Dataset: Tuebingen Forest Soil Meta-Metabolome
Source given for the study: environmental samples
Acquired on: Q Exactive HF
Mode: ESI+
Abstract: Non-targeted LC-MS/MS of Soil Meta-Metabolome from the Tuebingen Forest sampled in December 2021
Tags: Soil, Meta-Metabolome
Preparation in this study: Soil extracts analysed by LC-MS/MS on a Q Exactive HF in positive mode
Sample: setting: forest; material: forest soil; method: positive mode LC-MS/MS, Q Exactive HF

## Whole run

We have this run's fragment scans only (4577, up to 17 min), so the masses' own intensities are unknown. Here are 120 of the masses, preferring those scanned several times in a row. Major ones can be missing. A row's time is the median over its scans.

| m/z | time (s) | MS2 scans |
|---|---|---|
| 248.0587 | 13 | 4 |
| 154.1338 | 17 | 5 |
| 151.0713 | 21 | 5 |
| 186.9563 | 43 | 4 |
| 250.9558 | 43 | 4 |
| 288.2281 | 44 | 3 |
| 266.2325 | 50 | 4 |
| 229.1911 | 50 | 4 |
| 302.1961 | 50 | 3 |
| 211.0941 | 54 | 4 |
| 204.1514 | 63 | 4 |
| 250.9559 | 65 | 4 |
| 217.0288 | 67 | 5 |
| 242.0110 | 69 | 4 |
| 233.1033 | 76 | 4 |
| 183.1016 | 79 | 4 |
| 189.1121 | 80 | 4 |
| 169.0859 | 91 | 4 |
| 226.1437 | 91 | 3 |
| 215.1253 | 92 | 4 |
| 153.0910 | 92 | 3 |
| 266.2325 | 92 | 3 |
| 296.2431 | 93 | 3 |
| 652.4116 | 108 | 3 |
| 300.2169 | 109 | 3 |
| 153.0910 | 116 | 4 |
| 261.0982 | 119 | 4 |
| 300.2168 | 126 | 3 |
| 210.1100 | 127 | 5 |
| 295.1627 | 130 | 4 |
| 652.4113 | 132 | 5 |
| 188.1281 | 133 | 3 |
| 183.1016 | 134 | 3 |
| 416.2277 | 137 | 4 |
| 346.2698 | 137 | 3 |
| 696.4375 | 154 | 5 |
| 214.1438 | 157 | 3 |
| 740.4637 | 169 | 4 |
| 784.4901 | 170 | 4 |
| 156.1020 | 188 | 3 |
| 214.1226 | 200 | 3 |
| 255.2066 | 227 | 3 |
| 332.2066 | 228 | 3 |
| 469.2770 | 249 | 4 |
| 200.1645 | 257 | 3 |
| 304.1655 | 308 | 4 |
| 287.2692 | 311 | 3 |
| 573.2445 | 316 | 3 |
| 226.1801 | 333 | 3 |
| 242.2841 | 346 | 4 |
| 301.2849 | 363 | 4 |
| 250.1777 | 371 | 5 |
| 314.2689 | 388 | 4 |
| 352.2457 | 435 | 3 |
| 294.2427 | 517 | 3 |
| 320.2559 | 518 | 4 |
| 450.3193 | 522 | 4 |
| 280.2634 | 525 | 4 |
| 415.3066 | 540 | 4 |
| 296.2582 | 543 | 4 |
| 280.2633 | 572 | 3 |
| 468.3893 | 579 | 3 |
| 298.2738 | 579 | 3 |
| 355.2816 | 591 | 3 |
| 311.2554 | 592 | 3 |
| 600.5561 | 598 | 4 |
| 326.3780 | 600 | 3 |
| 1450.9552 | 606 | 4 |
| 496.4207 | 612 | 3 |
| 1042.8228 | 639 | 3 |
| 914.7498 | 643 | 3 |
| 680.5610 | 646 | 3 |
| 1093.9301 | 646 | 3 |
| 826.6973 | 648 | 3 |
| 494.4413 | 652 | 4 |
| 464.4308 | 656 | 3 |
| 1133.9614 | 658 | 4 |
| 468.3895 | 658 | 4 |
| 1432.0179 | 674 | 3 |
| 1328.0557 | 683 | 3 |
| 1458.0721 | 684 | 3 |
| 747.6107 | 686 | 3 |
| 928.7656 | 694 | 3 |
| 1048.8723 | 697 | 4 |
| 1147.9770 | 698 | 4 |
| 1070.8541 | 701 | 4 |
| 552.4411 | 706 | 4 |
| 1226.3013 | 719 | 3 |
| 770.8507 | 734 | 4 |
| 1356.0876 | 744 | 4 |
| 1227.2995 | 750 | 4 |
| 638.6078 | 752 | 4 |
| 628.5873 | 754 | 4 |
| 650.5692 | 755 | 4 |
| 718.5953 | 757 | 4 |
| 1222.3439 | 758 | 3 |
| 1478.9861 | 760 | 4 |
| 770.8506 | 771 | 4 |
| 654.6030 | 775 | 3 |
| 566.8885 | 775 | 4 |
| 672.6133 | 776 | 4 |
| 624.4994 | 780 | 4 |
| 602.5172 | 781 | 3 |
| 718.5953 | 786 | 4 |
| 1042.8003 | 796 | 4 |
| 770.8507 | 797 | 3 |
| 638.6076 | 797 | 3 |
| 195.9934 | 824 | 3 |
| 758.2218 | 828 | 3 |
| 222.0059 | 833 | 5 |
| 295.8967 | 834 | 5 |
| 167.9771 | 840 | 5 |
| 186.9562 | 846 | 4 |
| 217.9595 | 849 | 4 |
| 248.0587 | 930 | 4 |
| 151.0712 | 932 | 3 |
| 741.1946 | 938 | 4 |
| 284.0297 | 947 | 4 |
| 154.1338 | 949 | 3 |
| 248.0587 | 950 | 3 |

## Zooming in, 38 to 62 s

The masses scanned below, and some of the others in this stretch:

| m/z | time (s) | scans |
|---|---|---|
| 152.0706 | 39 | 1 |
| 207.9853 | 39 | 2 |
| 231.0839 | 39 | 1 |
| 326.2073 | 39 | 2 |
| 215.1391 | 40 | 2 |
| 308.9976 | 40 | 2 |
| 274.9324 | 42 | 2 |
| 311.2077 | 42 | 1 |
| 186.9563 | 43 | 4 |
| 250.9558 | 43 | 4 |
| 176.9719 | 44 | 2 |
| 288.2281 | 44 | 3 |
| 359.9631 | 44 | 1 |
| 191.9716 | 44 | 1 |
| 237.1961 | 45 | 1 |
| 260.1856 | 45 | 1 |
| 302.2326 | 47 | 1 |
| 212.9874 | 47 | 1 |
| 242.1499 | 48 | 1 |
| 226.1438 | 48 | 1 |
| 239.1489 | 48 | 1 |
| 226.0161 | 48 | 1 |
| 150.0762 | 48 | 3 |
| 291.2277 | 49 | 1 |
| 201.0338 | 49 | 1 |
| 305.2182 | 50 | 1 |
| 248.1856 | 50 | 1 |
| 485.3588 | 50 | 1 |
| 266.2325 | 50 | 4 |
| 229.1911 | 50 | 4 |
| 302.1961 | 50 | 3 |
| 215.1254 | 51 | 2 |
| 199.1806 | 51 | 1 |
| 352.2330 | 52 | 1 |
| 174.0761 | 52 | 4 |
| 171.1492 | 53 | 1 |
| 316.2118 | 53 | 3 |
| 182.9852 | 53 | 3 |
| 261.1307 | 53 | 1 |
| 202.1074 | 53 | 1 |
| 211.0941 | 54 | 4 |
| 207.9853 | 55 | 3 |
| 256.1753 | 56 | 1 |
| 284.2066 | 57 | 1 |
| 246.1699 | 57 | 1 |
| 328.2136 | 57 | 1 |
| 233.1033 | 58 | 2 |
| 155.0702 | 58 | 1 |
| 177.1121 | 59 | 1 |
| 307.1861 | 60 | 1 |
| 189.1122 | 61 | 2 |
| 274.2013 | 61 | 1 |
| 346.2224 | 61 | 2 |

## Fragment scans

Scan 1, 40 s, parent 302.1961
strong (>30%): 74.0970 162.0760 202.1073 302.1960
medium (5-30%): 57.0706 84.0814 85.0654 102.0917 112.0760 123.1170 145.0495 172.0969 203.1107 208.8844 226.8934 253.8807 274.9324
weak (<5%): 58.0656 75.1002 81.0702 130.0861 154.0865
[M+H]+ of C15H27NO5; best candidate, uncertain: CC1(C)CC(O)CC(C)(C)N1CCOC(=O)CCC(=O)O.
Possible structures for C15H27NO5 [M+H]+ (probability): CC1(C)CC(O)CC(C)(C)N1CCOC(=O)CCC(=O)O, p=67%; something else, p=33%
Assigned peaks: 57.0706 = C4H9+; 74.0970 = C4H12N+; 84.0814 = C5H10N+; 85.0654 = C5H9O+; 102.0917 = C5H12NO+; 112.0760 = C6H10NO+; 123.1170 = C9H15+; 145.0495 = C6H9O4+; 162.0760 = C6H12NO4+; 172.0969 = C8H14NO3+; 202.1073 = C9H16NO4+; 302.1960 = C15H28NO5+ precursor

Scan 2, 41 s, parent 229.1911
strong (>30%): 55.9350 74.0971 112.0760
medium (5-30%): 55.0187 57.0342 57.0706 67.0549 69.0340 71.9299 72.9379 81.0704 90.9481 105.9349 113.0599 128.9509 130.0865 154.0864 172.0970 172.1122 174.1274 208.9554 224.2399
Tentative composition C12H25N2O2+. Another ion of the same compound would help confirm this.
Assigned peaks: 55.0187 = C3H3O+; 57.0342 = C3H5O+; 57.0706 = C4H9+; 67.0549 = C5H7+; 69.0340 = C4H5O+; 74.0971 = C4H12N+; 81.0704 = C6H9+; 112.0760 = C6H10NO+; 113.0599 = C6H9O2+; 130.0865 = C6H12NO2+

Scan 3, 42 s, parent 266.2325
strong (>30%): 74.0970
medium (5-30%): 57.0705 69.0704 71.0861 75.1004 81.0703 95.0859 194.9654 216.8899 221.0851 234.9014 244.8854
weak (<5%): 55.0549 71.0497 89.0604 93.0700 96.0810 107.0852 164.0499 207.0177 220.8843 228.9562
Fragments with one fitting formula: 74.0970 C4H12N+, 57.0705 C4H9+.

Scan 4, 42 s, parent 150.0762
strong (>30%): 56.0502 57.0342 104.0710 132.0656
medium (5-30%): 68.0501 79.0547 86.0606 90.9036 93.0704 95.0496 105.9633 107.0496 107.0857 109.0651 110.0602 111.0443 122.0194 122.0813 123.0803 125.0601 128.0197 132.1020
Ion C5H12NO4+, likely [M+H]+ of C5H11NO4; structure open.
Assigned peaks: 56.0502 = C3H6N+; 57.0342 = C3H5O+; 68.0501 = C4H6N+; 86.0606 = C4H8NO+; 104.0710 = C4H10NO2+; 122.0813 = C4H12NO3+; 132.0656 = C5H10NO3+

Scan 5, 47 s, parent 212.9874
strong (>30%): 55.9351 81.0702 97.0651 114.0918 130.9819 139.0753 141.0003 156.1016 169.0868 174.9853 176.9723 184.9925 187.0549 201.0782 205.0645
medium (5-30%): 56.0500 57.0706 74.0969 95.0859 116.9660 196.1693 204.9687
Losses from the precursor: CO to 184.9925.

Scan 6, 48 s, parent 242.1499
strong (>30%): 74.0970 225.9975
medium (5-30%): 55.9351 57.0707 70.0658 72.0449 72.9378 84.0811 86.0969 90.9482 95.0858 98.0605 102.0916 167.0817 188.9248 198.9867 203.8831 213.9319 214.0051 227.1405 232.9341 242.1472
Fragments with one fitting formula: 167.0817 C8H11N2O2+, 102.0916 C5H12NO+, 98.0605 C5H8NO+, 95.0858 C7H11+, 86.0969 C5H12N+, 84.0811 C5H10N+, 74.0970 C4H12N+, 72.0449 C3H6NO+, 70.0658 C4H8N+.

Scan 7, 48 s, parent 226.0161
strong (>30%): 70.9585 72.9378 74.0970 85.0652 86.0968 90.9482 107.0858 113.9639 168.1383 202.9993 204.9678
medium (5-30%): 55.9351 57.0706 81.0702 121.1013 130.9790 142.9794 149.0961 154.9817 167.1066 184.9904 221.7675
Unassigned.

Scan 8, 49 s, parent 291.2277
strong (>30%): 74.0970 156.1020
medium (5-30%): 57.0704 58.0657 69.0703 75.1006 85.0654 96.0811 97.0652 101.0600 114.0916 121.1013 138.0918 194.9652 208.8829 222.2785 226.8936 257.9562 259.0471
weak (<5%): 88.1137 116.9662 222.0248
Tentative composition C14H31N2O4+. Another ion of the same compound would help confirm this.
Assigned peaks: 57.0704 = C4H9+; 58.0657 = C3H8N+; 69.0703 = C5H9+; 74.0970 = C4H12N+; 85.0654 = C5H9O+; 96.0811 = C6H10N+; 97.0652 = C6H9O+; 101.0600 = C5H9O2+; 114.0916 = C6H12NO+; 121.1013 = C9H13+; 138.0918 = C8H12NO+; 156.1020 = C8H14NO2+

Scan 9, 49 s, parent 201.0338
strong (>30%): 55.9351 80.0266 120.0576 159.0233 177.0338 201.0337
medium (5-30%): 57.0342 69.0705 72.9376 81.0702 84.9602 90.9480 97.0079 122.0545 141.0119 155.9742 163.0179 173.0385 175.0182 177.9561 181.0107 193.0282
Losses from the precursor: CO to 173.0385, C2H2O to 159.0233. Fragments with one fitting formula: 81.0702 C6H9+, 69.0705 C5H9+.

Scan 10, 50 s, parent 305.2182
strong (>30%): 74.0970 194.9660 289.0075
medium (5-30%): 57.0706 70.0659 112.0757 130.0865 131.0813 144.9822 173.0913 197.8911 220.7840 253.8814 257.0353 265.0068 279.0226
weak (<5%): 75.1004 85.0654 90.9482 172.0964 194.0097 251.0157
Fragments with one fitting formula: 130.0865 C6H12NO2+, 112.0757 C6H10NO+, 74.0970 C4H12N+.

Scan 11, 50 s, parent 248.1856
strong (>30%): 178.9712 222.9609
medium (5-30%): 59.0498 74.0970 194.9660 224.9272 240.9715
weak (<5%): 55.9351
Tentative composition C12H26NO4+. Some main peaks are unassigned, so the spectrum may be mixed.

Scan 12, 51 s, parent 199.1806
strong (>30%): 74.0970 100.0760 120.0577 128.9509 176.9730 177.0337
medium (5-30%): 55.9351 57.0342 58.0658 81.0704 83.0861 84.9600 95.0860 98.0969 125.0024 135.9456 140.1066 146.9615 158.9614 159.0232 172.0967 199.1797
Ion formula C11H23N2O+; adduct and structure open. This scan alone may not settle the call. Some main peaks are unassigned, so the spectrum may be mixed.

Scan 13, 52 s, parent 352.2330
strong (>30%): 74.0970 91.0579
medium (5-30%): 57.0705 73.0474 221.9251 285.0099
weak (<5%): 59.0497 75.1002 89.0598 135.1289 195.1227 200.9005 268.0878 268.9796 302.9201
Fragments with one fitting formula: 74.0970 C4H12N+, 57.0705 C4H9+.

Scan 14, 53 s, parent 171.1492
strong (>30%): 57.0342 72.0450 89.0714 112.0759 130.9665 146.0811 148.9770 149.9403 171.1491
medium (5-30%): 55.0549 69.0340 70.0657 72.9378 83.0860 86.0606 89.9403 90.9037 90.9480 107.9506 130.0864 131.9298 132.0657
Ion C9H19N2O+, likely [M+H]+ of C9H18N2O; structure open.
Assigned peaks: 55.0549 = C4H7+; 57.0342 = C3H5O+; 69.0340 = C4H5O+; 70.0657 = C4H8N+; 72.0450 = C3H6NO+; 83.0860 = C6H11+; 86.0606 = C4H8NO+; 89.0714 = C3H9N2O+; 112.0759 = C6H10NO+; 171.1491 = C9H19N2O+ precursor

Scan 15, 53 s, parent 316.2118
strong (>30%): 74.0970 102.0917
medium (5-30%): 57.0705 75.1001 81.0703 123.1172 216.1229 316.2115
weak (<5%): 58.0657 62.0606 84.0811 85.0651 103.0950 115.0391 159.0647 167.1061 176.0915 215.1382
Tentatively COC(=O)CCC(=O)OCCN1C(C)(C)CC(O)CC1(C)C or a related isomer (C16H29NO5, [M+H]+).
Possible structures for C16H29NO5 [M+H]+ (probability): COC(=O)CCC(=O)OCCN1C(C)(C)CC(O)CC1(C)C, p=34%; C=C(CC(=O)OC)OOCCN1C(C)(C)CC(O)CC1(C)C, p=17%; COC(=O)CCC(=O)OCCN1C(C)(C)CCC(O)C1(C)C, p=3%; something else, p=46%
Assigned peaks: 57.0705 = C4H9+; 58.0657 = C3H8N+; 74.0970 = C4H12N+; 81.0703 = C6H9+; 84.0811 = C5H10N+; 102.0917 = C5H12NO+; 115.0391 = C5H7O3+; 123.1172 = C9H15+; 216.1229 = C10H18NO4+; 316.2115 = C16H30NO5+ precursor

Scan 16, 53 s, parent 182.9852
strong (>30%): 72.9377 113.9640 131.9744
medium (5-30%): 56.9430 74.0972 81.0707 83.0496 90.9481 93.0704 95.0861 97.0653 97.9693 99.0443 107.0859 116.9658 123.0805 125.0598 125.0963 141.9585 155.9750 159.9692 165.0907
Likely iron adduct ion: FeC5H7N2O2+. This scan alone may not settle the call.

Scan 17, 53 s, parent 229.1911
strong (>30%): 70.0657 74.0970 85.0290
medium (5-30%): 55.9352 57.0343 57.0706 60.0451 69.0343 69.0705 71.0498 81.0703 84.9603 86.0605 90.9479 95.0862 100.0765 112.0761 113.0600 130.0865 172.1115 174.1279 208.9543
Tentative composition C12H25N2O2+. Another ion of the same compound would help confirm this.
Assigned peaks: 57.0343 = C3H5O+; 57.0706 = C4H9+; 60.0451 = C2H6NO+; 69.0343 = C4H5O+; 69.0705 = C5H9+; 70.0657 = C4H8N+; 71.0498 = C4H7O+; 74.0970 = C4H12N+; 81.0703 = C6H9+; 85.0290 = C4H5O2+; 86.0605 = C4H8NO+; 95.0862 = C7H11+; 100.0765 = C5H10NO+; 112.0761 = C6H10NO+; 113.0600 = C6H9O2+; 130.0865 = C6H12NO2+

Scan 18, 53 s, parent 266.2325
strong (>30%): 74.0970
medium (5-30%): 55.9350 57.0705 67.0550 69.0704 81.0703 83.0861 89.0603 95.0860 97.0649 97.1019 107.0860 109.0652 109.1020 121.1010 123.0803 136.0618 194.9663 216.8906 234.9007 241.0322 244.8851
Fragments with one fitting formula: 74.0970 C4H12N+, 57.0705 C4H9+.

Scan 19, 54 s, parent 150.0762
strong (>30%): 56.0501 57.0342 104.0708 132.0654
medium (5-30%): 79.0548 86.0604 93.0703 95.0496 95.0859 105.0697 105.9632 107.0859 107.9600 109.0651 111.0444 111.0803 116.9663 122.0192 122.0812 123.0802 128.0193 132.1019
Ion C5H12NO4+, likely [M+H]+ of C5H11NO4; structure open.

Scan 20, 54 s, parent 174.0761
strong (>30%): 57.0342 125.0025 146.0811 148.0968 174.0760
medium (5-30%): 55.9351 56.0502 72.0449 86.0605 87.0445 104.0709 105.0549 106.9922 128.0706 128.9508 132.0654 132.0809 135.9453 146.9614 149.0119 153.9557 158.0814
Tentative composition C7H12NO4+.
Assigned peaks: 56.0502 = C3H6N+; 57.0342 = C3H5O+; 72.0449 = C3H6NO+; 86.0605 = C4H8NO+; 87.0445 = C4H7O2+; 104.0709 = C4H10NO2+; 105.0549 = C4H9O3+; 128.0706 = C6H10NO2+; 132.0654 = C5H10NO3+; 146.0811 = C6H12NO3+; 174.0760 = C7H12NO4+ precursor

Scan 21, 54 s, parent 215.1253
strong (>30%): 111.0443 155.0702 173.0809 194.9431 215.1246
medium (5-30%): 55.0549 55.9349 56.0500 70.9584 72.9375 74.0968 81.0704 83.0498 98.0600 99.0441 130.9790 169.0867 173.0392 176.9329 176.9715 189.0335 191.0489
Fragments with one fitting formula: 169.0867 C9H13O3+, 74.0968 C4H12N+, 56.0500 C3H6N+.

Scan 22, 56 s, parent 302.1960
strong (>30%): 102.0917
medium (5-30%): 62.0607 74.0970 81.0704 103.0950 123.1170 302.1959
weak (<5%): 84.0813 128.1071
[M+H]+ of C15H27NO5; best candidate, uncertain: CC1(C)CC(OC(=O)CCC(=O)O)CC(C)(C)N1CCO.
Possible structures for C15H27NO5 [M+H]+ (probability): CC1(C)CC(OC(=O)CCC(=O)O)CC(C)(C)N1CCO, p=65%; CC1(C)CC(O)CC(C)(C)N1CCOC(=O)CCC(=O)O, p=5%; CCON1C(C)(C)CC(OC(=O)CCC(=O)O)CC1(C)C, p=4%; CC(O)N1C(C)(C)CC(OC(=O)CCC(=O)O)CC1(C)C, p=3%; something else, p=23%
Assigned peaks: 62.0607 = C2H8NO+; 74.0970 = C4H12N+; 81.0704 = C6H9+; 102.0917 = C5H12NO+; 123.1170 = C9H15+; 302.1959 = C15H28NO5+ precursor

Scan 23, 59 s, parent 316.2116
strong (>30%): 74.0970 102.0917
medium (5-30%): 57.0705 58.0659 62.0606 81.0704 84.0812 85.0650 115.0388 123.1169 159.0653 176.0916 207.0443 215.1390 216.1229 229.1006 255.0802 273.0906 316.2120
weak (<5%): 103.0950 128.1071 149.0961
Tentatively COC(=O)CCC(=O)OCCN1C(C)(C)CC(O)CC1(C)C or a related isomer (C16H29NO5, [M+H]+).
Possible structures for C16H29NO5 [M+H]+ (probability): COC(=O)CCC(=O)OCCN1C(C)(C)CC(O)CC1(C)C, p=34%; C=C(CC(=O)OC)OOCCN1C(C)(C)CC(O)CC1(C)C, p=17%; COC(=O)CCC(=O)OCCN1C(C)(C)CCC(O)C1(C)C, p=3%; something else, p=46%
Assigned peaks: 57.0705 = C4H9+; 58.0659 = C3H8N+; 62.0606 = C2H8NO+; 74.0970 = C4H12N+; 81.0704 = C6H9+; 84.0812 = C5H10N+; 85.0650 = C5H9O+; 102.0917 = C5H12NO+; 115.0388 = C5H7O3+; 123.1169 = C9H15+; 159.0653 = C7H11O4+; 176.0916 = C7H14NO4+; 216.1229 = C10H18NO4+; 316.2120 = C16H30NO5+ precursor

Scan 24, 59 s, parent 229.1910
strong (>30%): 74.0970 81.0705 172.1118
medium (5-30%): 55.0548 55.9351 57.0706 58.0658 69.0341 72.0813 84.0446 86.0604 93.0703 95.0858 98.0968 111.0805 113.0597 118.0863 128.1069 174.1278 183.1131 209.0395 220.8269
Tentative composition C12H25N2O2+. Another ion of the same compound would help confirm this.
Assigned peaks: 55.0548 = C4H7+; 57.0706 = C4H9+; 58.0658 = C3H8N+; 69.0341 = C4H5O+; 72.0813 = C4H10N+; 74.0970 = C4H12N+; 81.0705 = C6H9+; 84.0446 = C4H6NO+; 86.0604 = C4H8NO+; 93.0703 = C7H9+; 95.0858 = C7H11+; 98.0968 = C6H12N+; 111.0805 = C7H11O+; 113.0597 = C6H9O2+; 118.0863 = C5H12NO2+; 128.1069 = C7H14NO+

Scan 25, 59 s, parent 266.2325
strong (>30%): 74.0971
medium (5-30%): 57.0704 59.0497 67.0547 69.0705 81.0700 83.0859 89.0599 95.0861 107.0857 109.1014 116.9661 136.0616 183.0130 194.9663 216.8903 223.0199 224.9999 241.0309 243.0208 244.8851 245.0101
Fragments with one fitting formula: 74.0971 C4H12N+, 59.0497 C3H7O+, 57.0704 C4H9+.

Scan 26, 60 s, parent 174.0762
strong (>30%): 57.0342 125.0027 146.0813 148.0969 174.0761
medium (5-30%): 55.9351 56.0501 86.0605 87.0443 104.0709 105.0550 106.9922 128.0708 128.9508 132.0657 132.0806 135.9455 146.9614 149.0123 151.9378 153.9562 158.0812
Tentative composition C7H12NO4+.
Assigned peaks: 56.0501 = C3H6N+; 57.0342 = C3H5O+; 86.0605 = C4H8NO+; 87.0443 = C4H7O2+; 104.0709 = C4H10NO2+; 105.0550 = C4H9O3+; 128.0708 = C6H10NO2+; 132.0657 = C5H10NO3+; 146.0813 = C6H12NO3+; 174.0761 = C7H12NO4+ precursor

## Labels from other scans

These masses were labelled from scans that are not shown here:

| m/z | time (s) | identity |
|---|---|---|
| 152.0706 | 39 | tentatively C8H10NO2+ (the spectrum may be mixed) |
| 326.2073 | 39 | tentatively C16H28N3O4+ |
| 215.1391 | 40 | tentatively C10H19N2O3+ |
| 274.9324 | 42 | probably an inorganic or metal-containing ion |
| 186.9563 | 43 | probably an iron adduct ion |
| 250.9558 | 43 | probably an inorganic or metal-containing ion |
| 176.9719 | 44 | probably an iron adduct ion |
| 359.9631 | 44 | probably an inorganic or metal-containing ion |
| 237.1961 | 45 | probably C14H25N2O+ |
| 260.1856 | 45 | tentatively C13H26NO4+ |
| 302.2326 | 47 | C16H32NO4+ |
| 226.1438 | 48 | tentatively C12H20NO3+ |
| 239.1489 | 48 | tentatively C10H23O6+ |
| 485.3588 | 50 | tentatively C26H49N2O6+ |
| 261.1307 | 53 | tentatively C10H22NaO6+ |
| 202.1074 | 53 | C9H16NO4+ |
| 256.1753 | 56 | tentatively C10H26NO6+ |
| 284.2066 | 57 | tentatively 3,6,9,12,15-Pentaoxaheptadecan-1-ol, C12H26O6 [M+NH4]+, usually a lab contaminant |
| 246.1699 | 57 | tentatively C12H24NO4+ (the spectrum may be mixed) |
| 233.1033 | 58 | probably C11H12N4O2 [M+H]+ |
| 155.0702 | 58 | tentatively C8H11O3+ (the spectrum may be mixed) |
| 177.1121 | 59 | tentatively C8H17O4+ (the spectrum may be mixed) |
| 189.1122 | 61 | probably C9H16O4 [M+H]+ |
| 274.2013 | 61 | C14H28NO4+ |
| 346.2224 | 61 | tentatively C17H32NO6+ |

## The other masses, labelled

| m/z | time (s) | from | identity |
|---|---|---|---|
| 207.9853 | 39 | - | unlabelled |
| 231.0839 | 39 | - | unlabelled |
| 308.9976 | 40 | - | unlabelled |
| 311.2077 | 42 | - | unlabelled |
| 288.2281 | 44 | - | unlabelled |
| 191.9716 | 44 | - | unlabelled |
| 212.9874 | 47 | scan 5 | unlabelled |
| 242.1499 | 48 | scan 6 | unlabelled |
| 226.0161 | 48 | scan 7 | unlabelled |
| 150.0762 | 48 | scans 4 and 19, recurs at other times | probably C5H11NO4 [M+H]+ (perhaps background, or a peak's tail) |
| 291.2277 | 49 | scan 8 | tentatively C14H31N2O4+ |
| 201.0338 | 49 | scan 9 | unlabelled |
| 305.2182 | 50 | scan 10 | unlabelled |
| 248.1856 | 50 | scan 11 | tentatively C12H26NO4+ (the spectrum may be mixed) |
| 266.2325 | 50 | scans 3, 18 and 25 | unlabelled |
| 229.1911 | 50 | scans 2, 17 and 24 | tentatively C12H25N2O2+ |
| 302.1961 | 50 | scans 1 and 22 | tentatively CC1(C)CC(O)CC(C)(C)N1CCOC(=O)CCC(=O)O, C15H27NO5 [M+H]+, usually a lab contaminant |
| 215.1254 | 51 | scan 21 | unlabelled |
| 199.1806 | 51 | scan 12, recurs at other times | probably C11H23N2O+ (the spectrum may be mixed) (perhaps background, or a peak's tail) |
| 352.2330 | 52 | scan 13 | unlabelled |
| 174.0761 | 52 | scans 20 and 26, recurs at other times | tentatively C7H12NO4+ (perhaps background, or a peak's tail) |
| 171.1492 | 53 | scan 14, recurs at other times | probably C9H18N2O [M+H]+ (perhaps background, or a peak's tail) |
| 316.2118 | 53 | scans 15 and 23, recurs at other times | tentatively COC(=O)CCC(=O)OCCN1C(C)(C)CC(O)CC1(C)C or an isomer, C16H29NO5 [M+H]+, usually a lab contaminant (perhaps background, or a peak's tail) |
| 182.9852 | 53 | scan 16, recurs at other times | probably an iron adduct ion (perhaps background, or a peak's tail) |
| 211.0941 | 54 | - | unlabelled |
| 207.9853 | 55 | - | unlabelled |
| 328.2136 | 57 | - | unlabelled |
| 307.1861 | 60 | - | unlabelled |